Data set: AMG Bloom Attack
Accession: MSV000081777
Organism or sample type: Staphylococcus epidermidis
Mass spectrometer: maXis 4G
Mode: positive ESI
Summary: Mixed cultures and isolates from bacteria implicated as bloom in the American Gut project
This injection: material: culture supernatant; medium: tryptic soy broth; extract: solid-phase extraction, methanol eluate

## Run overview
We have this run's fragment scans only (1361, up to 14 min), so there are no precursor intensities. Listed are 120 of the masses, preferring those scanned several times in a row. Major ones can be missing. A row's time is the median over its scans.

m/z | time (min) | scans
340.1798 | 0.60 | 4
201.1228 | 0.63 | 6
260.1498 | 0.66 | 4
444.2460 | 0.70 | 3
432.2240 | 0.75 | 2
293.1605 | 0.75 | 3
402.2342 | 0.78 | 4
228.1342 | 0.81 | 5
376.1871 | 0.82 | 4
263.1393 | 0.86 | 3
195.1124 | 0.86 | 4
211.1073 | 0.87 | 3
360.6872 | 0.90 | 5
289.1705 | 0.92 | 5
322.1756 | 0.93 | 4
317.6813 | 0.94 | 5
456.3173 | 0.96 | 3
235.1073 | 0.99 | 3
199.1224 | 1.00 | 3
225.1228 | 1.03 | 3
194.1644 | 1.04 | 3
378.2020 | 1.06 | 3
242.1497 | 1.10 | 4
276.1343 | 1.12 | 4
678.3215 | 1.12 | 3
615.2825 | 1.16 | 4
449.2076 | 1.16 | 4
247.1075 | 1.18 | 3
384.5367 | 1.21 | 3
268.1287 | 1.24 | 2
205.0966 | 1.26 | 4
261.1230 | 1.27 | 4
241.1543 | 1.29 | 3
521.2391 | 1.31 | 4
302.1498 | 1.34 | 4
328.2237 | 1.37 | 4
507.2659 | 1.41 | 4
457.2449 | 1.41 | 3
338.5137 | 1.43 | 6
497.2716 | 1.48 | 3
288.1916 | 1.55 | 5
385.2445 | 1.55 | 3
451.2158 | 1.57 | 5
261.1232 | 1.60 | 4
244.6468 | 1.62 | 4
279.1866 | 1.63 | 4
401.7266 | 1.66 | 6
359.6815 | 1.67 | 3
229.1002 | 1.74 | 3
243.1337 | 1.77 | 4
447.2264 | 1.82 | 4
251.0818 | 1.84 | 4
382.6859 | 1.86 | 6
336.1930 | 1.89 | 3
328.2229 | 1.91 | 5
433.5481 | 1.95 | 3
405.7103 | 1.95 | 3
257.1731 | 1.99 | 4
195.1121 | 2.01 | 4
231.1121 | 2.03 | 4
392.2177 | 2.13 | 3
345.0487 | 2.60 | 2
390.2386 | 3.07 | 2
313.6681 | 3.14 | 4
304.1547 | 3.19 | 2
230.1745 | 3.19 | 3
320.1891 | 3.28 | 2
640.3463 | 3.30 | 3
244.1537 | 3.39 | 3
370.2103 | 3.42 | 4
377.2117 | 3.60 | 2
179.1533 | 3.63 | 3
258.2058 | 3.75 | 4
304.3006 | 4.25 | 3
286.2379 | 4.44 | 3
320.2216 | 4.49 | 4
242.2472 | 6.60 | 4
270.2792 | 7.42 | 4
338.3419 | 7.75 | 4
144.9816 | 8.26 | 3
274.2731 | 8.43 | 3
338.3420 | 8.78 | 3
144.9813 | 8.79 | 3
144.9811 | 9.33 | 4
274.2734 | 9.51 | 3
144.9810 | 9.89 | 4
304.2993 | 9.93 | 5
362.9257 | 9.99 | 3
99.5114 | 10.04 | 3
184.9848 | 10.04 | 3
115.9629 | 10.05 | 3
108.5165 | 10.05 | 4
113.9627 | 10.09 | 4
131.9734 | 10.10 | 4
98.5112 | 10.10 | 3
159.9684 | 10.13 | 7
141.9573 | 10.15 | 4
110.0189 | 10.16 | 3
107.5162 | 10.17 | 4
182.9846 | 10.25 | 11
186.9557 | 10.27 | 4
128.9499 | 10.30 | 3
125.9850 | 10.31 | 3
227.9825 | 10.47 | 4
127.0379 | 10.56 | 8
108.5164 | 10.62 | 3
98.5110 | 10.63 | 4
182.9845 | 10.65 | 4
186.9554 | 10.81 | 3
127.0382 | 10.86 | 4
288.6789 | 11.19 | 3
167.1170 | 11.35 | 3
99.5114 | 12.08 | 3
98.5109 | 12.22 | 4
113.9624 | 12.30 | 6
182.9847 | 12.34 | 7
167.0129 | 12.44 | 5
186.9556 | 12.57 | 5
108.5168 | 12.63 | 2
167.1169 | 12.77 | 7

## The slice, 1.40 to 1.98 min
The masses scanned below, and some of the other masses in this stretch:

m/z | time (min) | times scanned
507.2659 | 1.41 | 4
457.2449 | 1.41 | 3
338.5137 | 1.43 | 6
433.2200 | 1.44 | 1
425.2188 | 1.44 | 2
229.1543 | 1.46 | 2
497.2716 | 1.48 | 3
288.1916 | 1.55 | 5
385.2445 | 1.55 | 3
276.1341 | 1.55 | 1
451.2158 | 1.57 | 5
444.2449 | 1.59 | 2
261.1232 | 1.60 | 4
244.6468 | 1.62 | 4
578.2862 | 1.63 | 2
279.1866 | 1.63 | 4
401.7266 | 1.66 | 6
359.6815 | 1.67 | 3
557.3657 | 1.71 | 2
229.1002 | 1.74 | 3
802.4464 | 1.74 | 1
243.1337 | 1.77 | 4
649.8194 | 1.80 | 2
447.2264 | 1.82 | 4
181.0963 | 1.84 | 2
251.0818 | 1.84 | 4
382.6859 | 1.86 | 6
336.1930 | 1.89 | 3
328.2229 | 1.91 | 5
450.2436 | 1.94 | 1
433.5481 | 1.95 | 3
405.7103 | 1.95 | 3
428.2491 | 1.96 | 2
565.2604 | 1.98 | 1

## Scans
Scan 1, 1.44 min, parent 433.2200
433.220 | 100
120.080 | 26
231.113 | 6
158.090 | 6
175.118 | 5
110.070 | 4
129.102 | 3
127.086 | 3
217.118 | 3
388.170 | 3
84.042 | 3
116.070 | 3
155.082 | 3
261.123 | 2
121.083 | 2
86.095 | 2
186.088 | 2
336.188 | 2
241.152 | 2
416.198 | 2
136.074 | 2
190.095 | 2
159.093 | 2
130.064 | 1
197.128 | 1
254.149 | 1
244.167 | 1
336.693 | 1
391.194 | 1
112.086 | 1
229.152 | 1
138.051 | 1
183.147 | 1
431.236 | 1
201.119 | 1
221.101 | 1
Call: By mass alone: 120.080 C8H10N+, 116.070 C5H10NO2+, 86.095 C5H12N+. Commonly read as 120.080 (phenylalanine immonium), though other structures fit. Formula: undetermined. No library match.

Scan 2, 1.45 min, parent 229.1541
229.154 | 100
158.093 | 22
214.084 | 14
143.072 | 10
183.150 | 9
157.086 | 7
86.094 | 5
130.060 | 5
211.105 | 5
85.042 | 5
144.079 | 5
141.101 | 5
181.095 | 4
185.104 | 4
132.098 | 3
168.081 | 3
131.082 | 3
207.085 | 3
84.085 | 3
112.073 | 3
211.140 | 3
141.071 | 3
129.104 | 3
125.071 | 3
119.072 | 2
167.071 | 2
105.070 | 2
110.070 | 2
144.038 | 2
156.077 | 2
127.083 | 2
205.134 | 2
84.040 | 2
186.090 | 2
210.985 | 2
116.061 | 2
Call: Tentative composition C11H21N2O3+. This scan alone may not settle the call. Confidence 0.80.
Annotated peaks:
  86.094 C5H12N+
  105.070 C8H9+
  125.071 C6H9N2O+
  131.082 C5H11N2O2+ (loss of C6H10O)
  141.101 C7H13N2O+ (loss of C4H8O2)
  144.079 C10H10N+
  157.086 C8H13O3+ (loss of C3H8N2)
  181.095 C9H13N2O2+
  229.154 C11H21N2O3+ (precursor)

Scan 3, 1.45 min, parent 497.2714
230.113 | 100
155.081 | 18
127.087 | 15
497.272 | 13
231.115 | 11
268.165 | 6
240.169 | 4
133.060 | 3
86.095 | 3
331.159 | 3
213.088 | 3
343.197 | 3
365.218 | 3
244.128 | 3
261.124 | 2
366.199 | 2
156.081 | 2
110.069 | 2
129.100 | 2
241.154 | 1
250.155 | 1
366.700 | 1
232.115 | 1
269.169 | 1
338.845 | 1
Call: [M+H]+ of C22H36N6O7; a weak lead is CCC(C)C(NC(=O)C1CCCN1C(=O)CN)C(=O)N1CCCC1C(=O)NC(CC(N)=O)C(=O)O or something close to it. Confidence 0.52.
Annotated peaks:
  127.087 C6H11N2O+
  155.081 C7H11N2O2+
  230.113 C9H16N3O4+
  268.165 C13H22N3O3+
  497.272 C22H37N6O7+ (precursor)

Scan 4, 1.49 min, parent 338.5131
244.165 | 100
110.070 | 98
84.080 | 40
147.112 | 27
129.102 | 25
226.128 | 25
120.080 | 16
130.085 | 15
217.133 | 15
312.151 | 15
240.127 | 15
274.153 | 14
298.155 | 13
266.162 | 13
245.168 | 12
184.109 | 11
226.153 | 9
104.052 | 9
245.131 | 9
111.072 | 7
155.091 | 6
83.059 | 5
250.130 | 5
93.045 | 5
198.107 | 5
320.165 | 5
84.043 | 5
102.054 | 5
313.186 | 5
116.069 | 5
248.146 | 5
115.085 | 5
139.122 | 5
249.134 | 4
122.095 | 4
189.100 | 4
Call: By mass alone: 120.080 C8H10N+, 102.054 C4H8NO2+, 84.080 C5H10N+. Commonly read as 120.080 (phenylalanine immonium), 84.080 (lysine or pipecolate immonium), though other structures fit. Formula: undetermined. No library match.

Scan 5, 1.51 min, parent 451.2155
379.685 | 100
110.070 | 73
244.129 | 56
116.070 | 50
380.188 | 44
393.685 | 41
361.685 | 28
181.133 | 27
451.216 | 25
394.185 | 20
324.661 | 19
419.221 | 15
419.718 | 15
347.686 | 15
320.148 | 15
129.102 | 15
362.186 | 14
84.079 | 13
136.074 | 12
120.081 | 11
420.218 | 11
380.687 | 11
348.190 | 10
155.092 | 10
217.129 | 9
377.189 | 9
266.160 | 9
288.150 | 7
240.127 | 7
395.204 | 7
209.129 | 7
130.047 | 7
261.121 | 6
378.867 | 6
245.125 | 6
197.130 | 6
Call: By mass alone: 116.070 C5H10NO2+, 84.079 C5H10N+. Formula: undetermined. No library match.

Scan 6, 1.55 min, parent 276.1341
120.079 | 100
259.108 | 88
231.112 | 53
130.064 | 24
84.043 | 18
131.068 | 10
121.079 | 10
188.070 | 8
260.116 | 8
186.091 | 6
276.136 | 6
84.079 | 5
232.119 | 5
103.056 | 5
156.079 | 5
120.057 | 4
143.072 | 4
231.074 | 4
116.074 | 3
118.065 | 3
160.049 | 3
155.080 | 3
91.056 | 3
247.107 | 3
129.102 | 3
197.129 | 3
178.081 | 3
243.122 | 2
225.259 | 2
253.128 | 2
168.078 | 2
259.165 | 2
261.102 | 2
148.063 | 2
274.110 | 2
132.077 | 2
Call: Likely Cyclo(S-Phe-S-Gln), NC(=O)CCC1NC(=O)C(Cc2ccccc2)NC1=O or a close isomer (C14H17N3O3, [M+H]+). Confidence 0.73. Class: Carboxylic acids and derivatives.
Annotated peaks:
  84.043 C4H6NO+
  84.079 C5H10N+
  120.079 C8H10N+
  130.064 C9H8N+
  156.079 C11H10N+
  186.091 C12H12NO+ (loss of C2H6N2O2)
  188.070 C11H10NO2+ (loss of C3H8N2O)
  231.112 C13H15N2O2+ (loss of CH3NO)
  259.108 C14H15N2O3+ (loss of NH3)

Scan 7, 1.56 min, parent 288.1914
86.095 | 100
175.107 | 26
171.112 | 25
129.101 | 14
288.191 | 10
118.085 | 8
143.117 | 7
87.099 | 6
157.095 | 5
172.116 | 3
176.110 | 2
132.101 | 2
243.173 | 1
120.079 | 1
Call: [M+H]+ of C13H25N3O4; a weak lead is Ile-Gly-Val, CCC(C)C(N)C(=O)NCC(=O)NC(C(=O)O)C(C)C or something close to it. Confidence 0.56. Class: Polypeptides.
Annotated peaks:
  86.095 C5H12N+
  118.085 C5H12NO2+
  129.101 C6H13N2O+
  143.117 C7H15N2O+
  157.095 C7H13N2O2+
  171.112 C8H15N2O2+
  175.107 C7H15N2O3+
  288.191 C13H26N3O4+ (precursor)

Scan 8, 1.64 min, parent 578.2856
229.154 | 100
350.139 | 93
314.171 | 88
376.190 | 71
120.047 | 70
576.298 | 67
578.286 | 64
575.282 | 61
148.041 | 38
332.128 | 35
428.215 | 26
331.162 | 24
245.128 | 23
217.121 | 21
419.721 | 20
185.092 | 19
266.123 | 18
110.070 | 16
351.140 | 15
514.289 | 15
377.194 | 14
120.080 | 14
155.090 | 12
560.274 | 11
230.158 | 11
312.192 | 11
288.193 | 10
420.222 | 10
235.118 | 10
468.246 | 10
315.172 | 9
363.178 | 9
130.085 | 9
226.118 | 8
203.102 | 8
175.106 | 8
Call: C24H44N5O9S+; most likely C24H43N5O9S as [M+H]+. No structure assigned. Confidence 0.84.
Annotated peaks:
  110.070 C5H8N3+
  120.047 C4H10NOS+
  120.080 C8H10N+
  130.085 C6H12NO2+
  148.041 C5H10NO2S+
  155.090 C6H11N4O+
  175.106 C7H15N2O3+
  185.092 C8H13N2O3+
  203.102 C8H15N2O4+
  217.121 C14H17O2+
  226.118 C10H16N3O3+
  229.154 C11H21N2O3+
  245.128 C14H17N2O2+
  332.128 C13H22N3O5S+
  560.274 C24H42N5O8S+ (loss of H2O)
  578.286 C24H44N5O9S+ (precursor)
Chance of each structure for C24H43N5O9S [M+H]+:
  CC(C)CC(NC(=O)C1CCCN1C(=O)C(CCS(C)=O)NC(=O)C(NC(=O)C(N)C(C)O)C(C)O)C(=O)O (in silico): 0.07
  CCC(C)C(NC(=O)C1CCCN1C(=O)C(CCS(C)=O)NC(=O)C(NC(=O)C(N)C(C)O)C(C)O)C(=O)O (in silico): 0.03
  none of these: 0.90

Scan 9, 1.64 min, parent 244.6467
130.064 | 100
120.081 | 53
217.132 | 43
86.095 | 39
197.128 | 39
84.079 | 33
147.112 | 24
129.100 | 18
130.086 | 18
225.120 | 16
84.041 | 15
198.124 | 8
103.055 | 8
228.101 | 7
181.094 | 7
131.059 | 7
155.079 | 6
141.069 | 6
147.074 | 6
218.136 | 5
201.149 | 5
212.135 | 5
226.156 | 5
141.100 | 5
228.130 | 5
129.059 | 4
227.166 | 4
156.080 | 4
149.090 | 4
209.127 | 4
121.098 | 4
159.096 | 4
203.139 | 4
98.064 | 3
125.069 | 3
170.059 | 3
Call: Formula: undetermined. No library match.

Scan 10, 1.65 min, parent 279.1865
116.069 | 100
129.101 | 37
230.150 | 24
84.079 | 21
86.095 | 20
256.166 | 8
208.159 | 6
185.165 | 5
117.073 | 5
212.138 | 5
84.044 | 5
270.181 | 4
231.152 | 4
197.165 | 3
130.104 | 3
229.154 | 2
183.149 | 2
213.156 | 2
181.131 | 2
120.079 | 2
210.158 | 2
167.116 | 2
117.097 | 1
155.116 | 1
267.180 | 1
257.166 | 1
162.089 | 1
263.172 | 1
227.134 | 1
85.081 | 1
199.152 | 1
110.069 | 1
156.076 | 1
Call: By mass alone: 116.069 C5H10NO2+, 86.095 C5H12N+, 84.079 C5H10N+. Commonly read as 86.095 (leucine or isoleucine immonium), 84.079 (lysine or pipecolate immonium), though other structures fit. Formula: undetermined. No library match.

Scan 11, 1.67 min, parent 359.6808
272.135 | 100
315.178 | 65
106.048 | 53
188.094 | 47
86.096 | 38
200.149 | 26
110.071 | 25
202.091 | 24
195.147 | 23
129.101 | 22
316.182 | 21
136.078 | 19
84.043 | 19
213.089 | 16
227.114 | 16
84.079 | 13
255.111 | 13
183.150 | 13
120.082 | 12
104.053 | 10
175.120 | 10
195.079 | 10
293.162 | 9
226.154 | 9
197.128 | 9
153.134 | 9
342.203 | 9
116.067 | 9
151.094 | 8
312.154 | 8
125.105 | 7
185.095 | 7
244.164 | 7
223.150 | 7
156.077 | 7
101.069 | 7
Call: By mass alone: 106.048 C3H8NO3+, 101.069 C4H9N2O+, 86.096 C5H12N+, 84.079 C5H10N+. Commonly read as 86.096 (leucine or isoleucine immonium), though other structures fit. Formula: undetermined. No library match.

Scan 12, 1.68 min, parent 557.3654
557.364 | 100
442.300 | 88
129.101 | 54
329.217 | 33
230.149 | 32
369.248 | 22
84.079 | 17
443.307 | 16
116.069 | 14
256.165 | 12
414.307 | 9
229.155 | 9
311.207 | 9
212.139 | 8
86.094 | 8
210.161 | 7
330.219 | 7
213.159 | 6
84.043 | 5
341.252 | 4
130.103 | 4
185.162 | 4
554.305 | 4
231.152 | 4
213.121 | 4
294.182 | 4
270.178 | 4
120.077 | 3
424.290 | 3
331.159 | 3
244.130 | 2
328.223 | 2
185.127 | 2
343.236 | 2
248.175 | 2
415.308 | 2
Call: [M+H]+ of C26H48N6O7; a weak lead is CCC(C)C(NC(=O)C(NC(=O)C(CCCCN)NC(=O)C(N)C(C)O)C(C)C)C(=O)N1CCCC1C(=O)O or something close to it. Confidence 0.52.
Annotated peaks:
  84.079 C5H10N+
  86.094 C5H12N+
  129.101 C6H13N2O+
  185.162 C10H21N2O+
  212.139 C10H18N3O2+
  213.121 C10H17N2O3+
  213.159 C11H21N2O2+
  230.149 C10H20N3O3+
  329.217 C15H29N4O4+
  442.300 C21H40N5O5+
  557.364 C26H49N6O7+ (precursor)
Chance of each structure for C26H48N6O7 [M+H]+:
  CCC(C)C(NC(=O)C(NC(=O)C(CCCCN)NC(=O)C(N)C(C)O)C(C)C)C(=O)N1CCCC1C(=O)O: 0.16
  none of these: 0.84

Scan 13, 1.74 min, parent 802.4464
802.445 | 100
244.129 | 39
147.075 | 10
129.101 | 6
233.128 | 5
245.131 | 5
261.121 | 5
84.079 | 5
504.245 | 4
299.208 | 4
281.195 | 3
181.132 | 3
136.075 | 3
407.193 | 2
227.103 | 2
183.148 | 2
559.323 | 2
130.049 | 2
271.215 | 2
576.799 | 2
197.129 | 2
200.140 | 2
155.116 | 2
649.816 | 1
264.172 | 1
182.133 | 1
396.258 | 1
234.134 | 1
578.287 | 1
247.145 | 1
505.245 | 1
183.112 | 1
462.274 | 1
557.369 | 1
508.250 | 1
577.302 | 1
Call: [M+H]+ of C38H59N9O10; a weak lead is CC(NC(=O)C(N)CCCCN)C(=O)NC(C(=O)N1CCCC1C(=O)NC(Cc1ccc(O)cc1)C(=O)N1CCCC1C(=O)NC(CCC(N)=O)C(=O)O)C(C)C or something close to it. Confidence 0.56. Class: Carboxylic acids and derivatives.
Annotated peaks:
  84.079 C5H10N+
  129.101 C6H13N2O+
  130.049 C5H8NO3+
  136.075 C8H10NO+
  147.075 C5H11N2O3+
  181.132 C10H17N2O+
  183.148 C10H19N2O+
  197.129 C15H17+
  233.128 C13H17N2O2+
  271.215 C18H27N2+
  802.445 C38H60N9O10+ (precursor)

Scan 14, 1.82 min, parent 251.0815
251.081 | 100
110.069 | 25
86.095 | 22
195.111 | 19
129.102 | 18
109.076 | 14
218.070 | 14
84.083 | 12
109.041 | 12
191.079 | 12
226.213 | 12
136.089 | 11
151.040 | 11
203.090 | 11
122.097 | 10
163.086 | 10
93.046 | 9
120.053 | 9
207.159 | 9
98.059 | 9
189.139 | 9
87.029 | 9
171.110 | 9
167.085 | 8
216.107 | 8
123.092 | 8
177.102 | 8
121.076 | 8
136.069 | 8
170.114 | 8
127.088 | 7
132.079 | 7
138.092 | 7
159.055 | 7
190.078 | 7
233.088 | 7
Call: C10H16N2NaO2S+; most likely C10H16N2O2S as [M+Na]+. No structure assigned. Confidence 0.88. Class: Carboxylic acids and derivatives. This ion alone may not settle the call.
Annotated peaks:
  86.095 C5H12N+
  93.046 C2H9N2S+
  98.059 C5H8NO+
  109.041 C2H9N2OS+
  109.076 C6H9N2+
  121.076 C7H9N2+
  122.097 C8H12N+
  123.092 C7H11N2+
  129.102 C6H13N2O+
  138.092 C8H12NO+
  159.055 C4H12N2NaOS+ (loss of C6H4O)
  163.086 C9H11N2O+
  177.102 C10H13N2O+
  191.079 C8H12N2NaO2+ (loss of C2H4S)
  195.111 C10H15N2O2+ (loss of HNaS)
  251.081 C10H16N2NaO2S+ (precursor)

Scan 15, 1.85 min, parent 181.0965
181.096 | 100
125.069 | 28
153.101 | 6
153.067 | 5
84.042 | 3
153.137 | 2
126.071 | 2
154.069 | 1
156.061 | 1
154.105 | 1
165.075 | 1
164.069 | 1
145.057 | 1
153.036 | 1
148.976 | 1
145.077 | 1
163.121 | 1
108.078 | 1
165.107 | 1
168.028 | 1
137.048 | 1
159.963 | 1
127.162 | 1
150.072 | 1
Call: The ion is C9H13N2O2+. This scan alone may not settle the call. Confidence 0.92.
Annotated peaks:
  125.069 C6H9N2O+ (loss of C3H4O)
  153.101 C8H13N2O+ (loss of CO)
  181.096 C9H13N2O2+ (precursor)

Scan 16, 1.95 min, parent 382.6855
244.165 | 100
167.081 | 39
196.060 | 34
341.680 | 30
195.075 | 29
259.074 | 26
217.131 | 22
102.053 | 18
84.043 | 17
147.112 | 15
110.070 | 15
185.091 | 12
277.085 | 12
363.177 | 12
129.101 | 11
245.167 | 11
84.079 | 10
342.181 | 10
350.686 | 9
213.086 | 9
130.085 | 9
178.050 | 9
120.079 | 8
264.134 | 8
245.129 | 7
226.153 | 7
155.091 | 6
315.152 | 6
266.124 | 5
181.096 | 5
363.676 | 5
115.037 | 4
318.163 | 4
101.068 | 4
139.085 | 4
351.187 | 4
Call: By mass alone: 102.053 C4H8NO2+, 84.079 C5H10N+. Formula: undetermined. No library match.

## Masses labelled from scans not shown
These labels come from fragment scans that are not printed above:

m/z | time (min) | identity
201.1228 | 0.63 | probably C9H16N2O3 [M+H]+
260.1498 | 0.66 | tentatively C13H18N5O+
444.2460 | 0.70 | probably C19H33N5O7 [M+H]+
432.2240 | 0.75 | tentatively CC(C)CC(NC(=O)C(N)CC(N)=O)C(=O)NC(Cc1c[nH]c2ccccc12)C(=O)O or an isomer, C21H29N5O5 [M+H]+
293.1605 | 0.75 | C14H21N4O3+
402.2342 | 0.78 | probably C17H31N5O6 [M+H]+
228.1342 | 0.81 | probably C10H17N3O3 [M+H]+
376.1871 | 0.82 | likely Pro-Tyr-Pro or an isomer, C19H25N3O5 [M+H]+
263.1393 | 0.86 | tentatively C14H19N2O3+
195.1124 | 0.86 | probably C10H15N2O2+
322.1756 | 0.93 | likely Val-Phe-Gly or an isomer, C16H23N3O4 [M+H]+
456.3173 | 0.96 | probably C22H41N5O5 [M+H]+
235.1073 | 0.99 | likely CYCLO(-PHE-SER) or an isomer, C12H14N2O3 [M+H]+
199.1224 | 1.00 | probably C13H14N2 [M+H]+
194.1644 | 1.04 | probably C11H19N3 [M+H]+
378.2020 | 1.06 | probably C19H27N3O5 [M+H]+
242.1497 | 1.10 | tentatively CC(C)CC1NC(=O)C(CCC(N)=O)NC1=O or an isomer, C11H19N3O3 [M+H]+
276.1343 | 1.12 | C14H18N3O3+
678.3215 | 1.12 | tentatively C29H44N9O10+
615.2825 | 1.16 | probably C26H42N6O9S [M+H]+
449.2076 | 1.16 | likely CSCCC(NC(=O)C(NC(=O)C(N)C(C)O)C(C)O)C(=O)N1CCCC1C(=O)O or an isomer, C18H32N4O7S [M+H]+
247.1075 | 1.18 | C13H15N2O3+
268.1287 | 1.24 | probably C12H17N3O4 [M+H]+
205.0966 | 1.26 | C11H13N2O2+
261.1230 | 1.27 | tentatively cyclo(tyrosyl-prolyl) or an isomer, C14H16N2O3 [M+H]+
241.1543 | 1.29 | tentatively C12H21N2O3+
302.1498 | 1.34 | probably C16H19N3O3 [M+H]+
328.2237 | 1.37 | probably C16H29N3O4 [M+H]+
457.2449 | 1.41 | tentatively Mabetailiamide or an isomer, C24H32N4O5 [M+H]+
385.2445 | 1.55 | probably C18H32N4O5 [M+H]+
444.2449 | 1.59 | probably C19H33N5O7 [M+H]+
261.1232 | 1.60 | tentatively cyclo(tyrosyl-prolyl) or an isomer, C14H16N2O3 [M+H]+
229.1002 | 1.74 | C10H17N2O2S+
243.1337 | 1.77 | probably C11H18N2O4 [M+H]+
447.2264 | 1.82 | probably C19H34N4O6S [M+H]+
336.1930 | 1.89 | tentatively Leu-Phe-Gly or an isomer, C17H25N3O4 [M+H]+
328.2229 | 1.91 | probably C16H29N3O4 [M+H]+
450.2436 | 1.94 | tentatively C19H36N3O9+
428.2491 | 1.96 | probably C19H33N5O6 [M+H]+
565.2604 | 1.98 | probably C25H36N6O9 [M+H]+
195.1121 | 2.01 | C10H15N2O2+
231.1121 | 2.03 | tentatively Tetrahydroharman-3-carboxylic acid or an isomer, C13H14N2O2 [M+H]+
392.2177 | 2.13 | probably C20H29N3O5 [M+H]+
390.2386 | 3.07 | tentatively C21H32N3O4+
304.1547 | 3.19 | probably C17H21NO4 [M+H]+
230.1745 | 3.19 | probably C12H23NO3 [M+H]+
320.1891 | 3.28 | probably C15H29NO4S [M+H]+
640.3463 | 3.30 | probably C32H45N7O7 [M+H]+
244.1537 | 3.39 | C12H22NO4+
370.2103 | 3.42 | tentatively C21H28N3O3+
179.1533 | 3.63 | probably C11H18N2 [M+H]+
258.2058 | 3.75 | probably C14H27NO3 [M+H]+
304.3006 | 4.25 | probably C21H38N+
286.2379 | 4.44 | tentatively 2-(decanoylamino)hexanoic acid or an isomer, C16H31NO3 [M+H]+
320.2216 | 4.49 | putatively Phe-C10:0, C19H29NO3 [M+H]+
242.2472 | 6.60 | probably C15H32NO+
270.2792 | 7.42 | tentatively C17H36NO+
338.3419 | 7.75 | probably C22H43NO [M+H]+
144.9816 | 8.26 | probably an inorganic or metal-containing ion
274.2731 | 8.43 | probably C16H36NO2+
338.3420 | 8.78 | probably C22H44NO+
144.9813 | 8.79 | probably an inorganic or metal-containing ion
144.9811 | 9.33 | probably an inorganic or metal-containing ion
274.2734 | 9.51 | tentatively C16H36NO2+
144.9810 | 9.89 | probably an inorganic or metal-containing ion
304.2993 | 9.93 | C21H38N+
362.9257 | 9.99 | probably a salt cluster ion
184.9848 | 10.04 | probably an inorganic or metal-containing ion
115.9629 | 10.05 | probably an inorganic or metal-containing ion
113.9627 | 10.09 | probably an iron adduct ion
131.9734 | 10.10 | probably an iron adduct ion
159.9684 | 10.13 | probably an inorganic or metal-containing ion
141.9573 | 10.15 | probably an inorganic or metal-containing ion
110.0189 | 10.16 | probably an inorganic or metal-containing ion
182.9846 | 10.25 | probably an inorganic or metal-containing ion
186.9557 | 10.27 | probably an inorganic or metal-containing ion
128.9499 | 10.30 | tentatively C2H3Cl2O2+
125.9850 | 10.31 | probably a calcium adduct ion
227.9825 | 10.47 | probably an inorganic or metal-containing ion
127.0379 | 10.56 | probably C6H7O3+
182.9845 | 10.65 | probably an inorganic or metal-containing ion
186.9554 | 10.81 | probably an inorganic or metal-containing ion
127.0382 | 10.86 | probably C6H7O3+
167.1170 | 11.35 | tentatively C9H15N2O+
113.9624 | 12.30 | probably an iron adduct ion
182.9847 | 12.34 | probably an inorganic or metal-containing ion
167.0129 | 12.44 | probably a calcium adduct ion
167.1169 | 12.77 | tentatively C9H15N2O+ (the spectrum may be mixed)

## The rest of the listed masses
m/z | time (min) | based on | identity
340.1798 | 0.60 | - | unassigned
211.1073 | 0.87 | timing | probably [M+H-NH3]+ of the molecule that gives 228.1342 (C10H17N3O3)
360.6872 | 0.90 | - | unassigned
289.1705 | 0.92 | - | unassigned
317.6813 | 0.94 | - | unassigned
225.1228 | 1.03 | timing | probably [M+H-NH3]+ of the molecule that gives 242.1497 (tentatively CC(C)CC1NC(=O)C(CCC(N)=O)NC1=O or an isomer)
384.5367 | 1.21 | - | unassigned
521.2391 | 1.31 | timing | probably [2M+H]+ of the molecule that gives 261.1230 (tentatively cyclo(tyrosyl-prolyl) or an isomer)
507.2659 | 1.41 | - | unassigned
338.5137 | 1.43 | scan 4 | unassigned
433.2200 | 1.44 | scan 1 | unassigned
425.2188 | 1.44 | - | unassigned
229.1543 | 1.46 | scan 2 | tentatively C11H21N2O3+
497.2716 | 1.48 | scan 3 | tentatively CCC(C)C(NC(=O)C1CCCN1C(=O)CN)C(=O)N1CCCC1C(=O)NC(CC(N)=O)C(=O)O or an isomer, C22H36N6O7 [M+H]+
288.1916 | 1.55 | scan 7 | tentatively Ile-Gly-Val or an isomer, C13H25N3O4 [M+H]+
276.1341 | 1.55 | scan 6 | likely Cyclo(S-Phe-S-Gln) or an isomer, C14H17N3O3 [M+H]+
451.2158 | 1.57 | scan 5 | unassigned
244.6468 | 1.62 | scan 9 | unassigned
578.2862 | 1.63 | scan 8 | probably C24H43N5O9S [M+H]+
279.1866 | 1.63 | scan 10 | unassigned
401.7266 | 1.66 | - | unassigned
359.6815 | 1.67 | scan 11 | unassigned
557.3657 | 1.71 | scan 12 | tentatively CCC(C)C(NC(=O)C(NC(=O)C(CCCCN)NC(=O)C(N)C(C)O)C(C)C)C(=O)N1CCCC1C(=O)O or an isomer, C26H48N6O7 [M+H]+
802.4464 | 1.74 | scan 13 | tentatively CC(NC(=O)C(N)CCCCN)C(=O)NC(C(=O)N1CCCC1C(=O)NC(Cc1ccc(O)cc1)C(=O)N1CCCC1C(=O)NC(CCC(N)=O)C(=O)O)C(C)C or an isomer, C38H59N9O10 [M+H]+
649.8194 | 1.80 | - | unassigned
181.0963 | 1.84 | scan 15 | probably C9H13N2O2+
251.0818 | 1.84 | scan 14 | probably C10H16N2O2S [M+Na]+
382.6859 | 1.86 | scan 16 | unassigned
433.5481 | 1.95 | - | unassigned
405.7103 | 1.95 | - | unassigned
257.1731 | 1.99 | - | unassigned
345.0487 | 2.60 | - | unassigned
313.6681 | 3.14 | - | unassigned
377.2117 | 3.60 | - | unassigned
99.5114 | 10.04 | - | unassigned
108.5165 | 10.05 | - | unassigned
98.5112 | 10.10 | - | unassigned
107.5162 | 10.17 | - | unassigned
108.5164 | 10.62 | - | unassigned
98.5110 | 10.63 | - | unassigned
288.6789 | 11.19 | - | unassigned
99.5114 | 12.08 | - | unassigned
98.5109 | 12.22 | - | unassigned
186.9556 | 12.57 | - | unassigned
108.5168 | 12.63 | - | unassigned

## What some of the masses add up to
- At 0.81 min, 2 masses probably come from one molecule, C10H17N3O3: 228.1342 [M+H]+ and 211.1073 [M+H-NH3]+.
- At 1.10 min, 2 masses probably come from one molecule, tentatively CC(C)CC1NC(=O)C(CCC(N)=O)NC1=O or an isomer (C11H19N3O3): 242.1497 [M+H]+ and 225.1228 [M+H-NH3]+.
- At 1.27 min, 2 masses probably come from one molecule, tentatively cyclo(tyrosyl-prolyl) or an isomer (C14H16N2O3): 261.1230 [M+H]+ and 521.2391 [2M+H]+.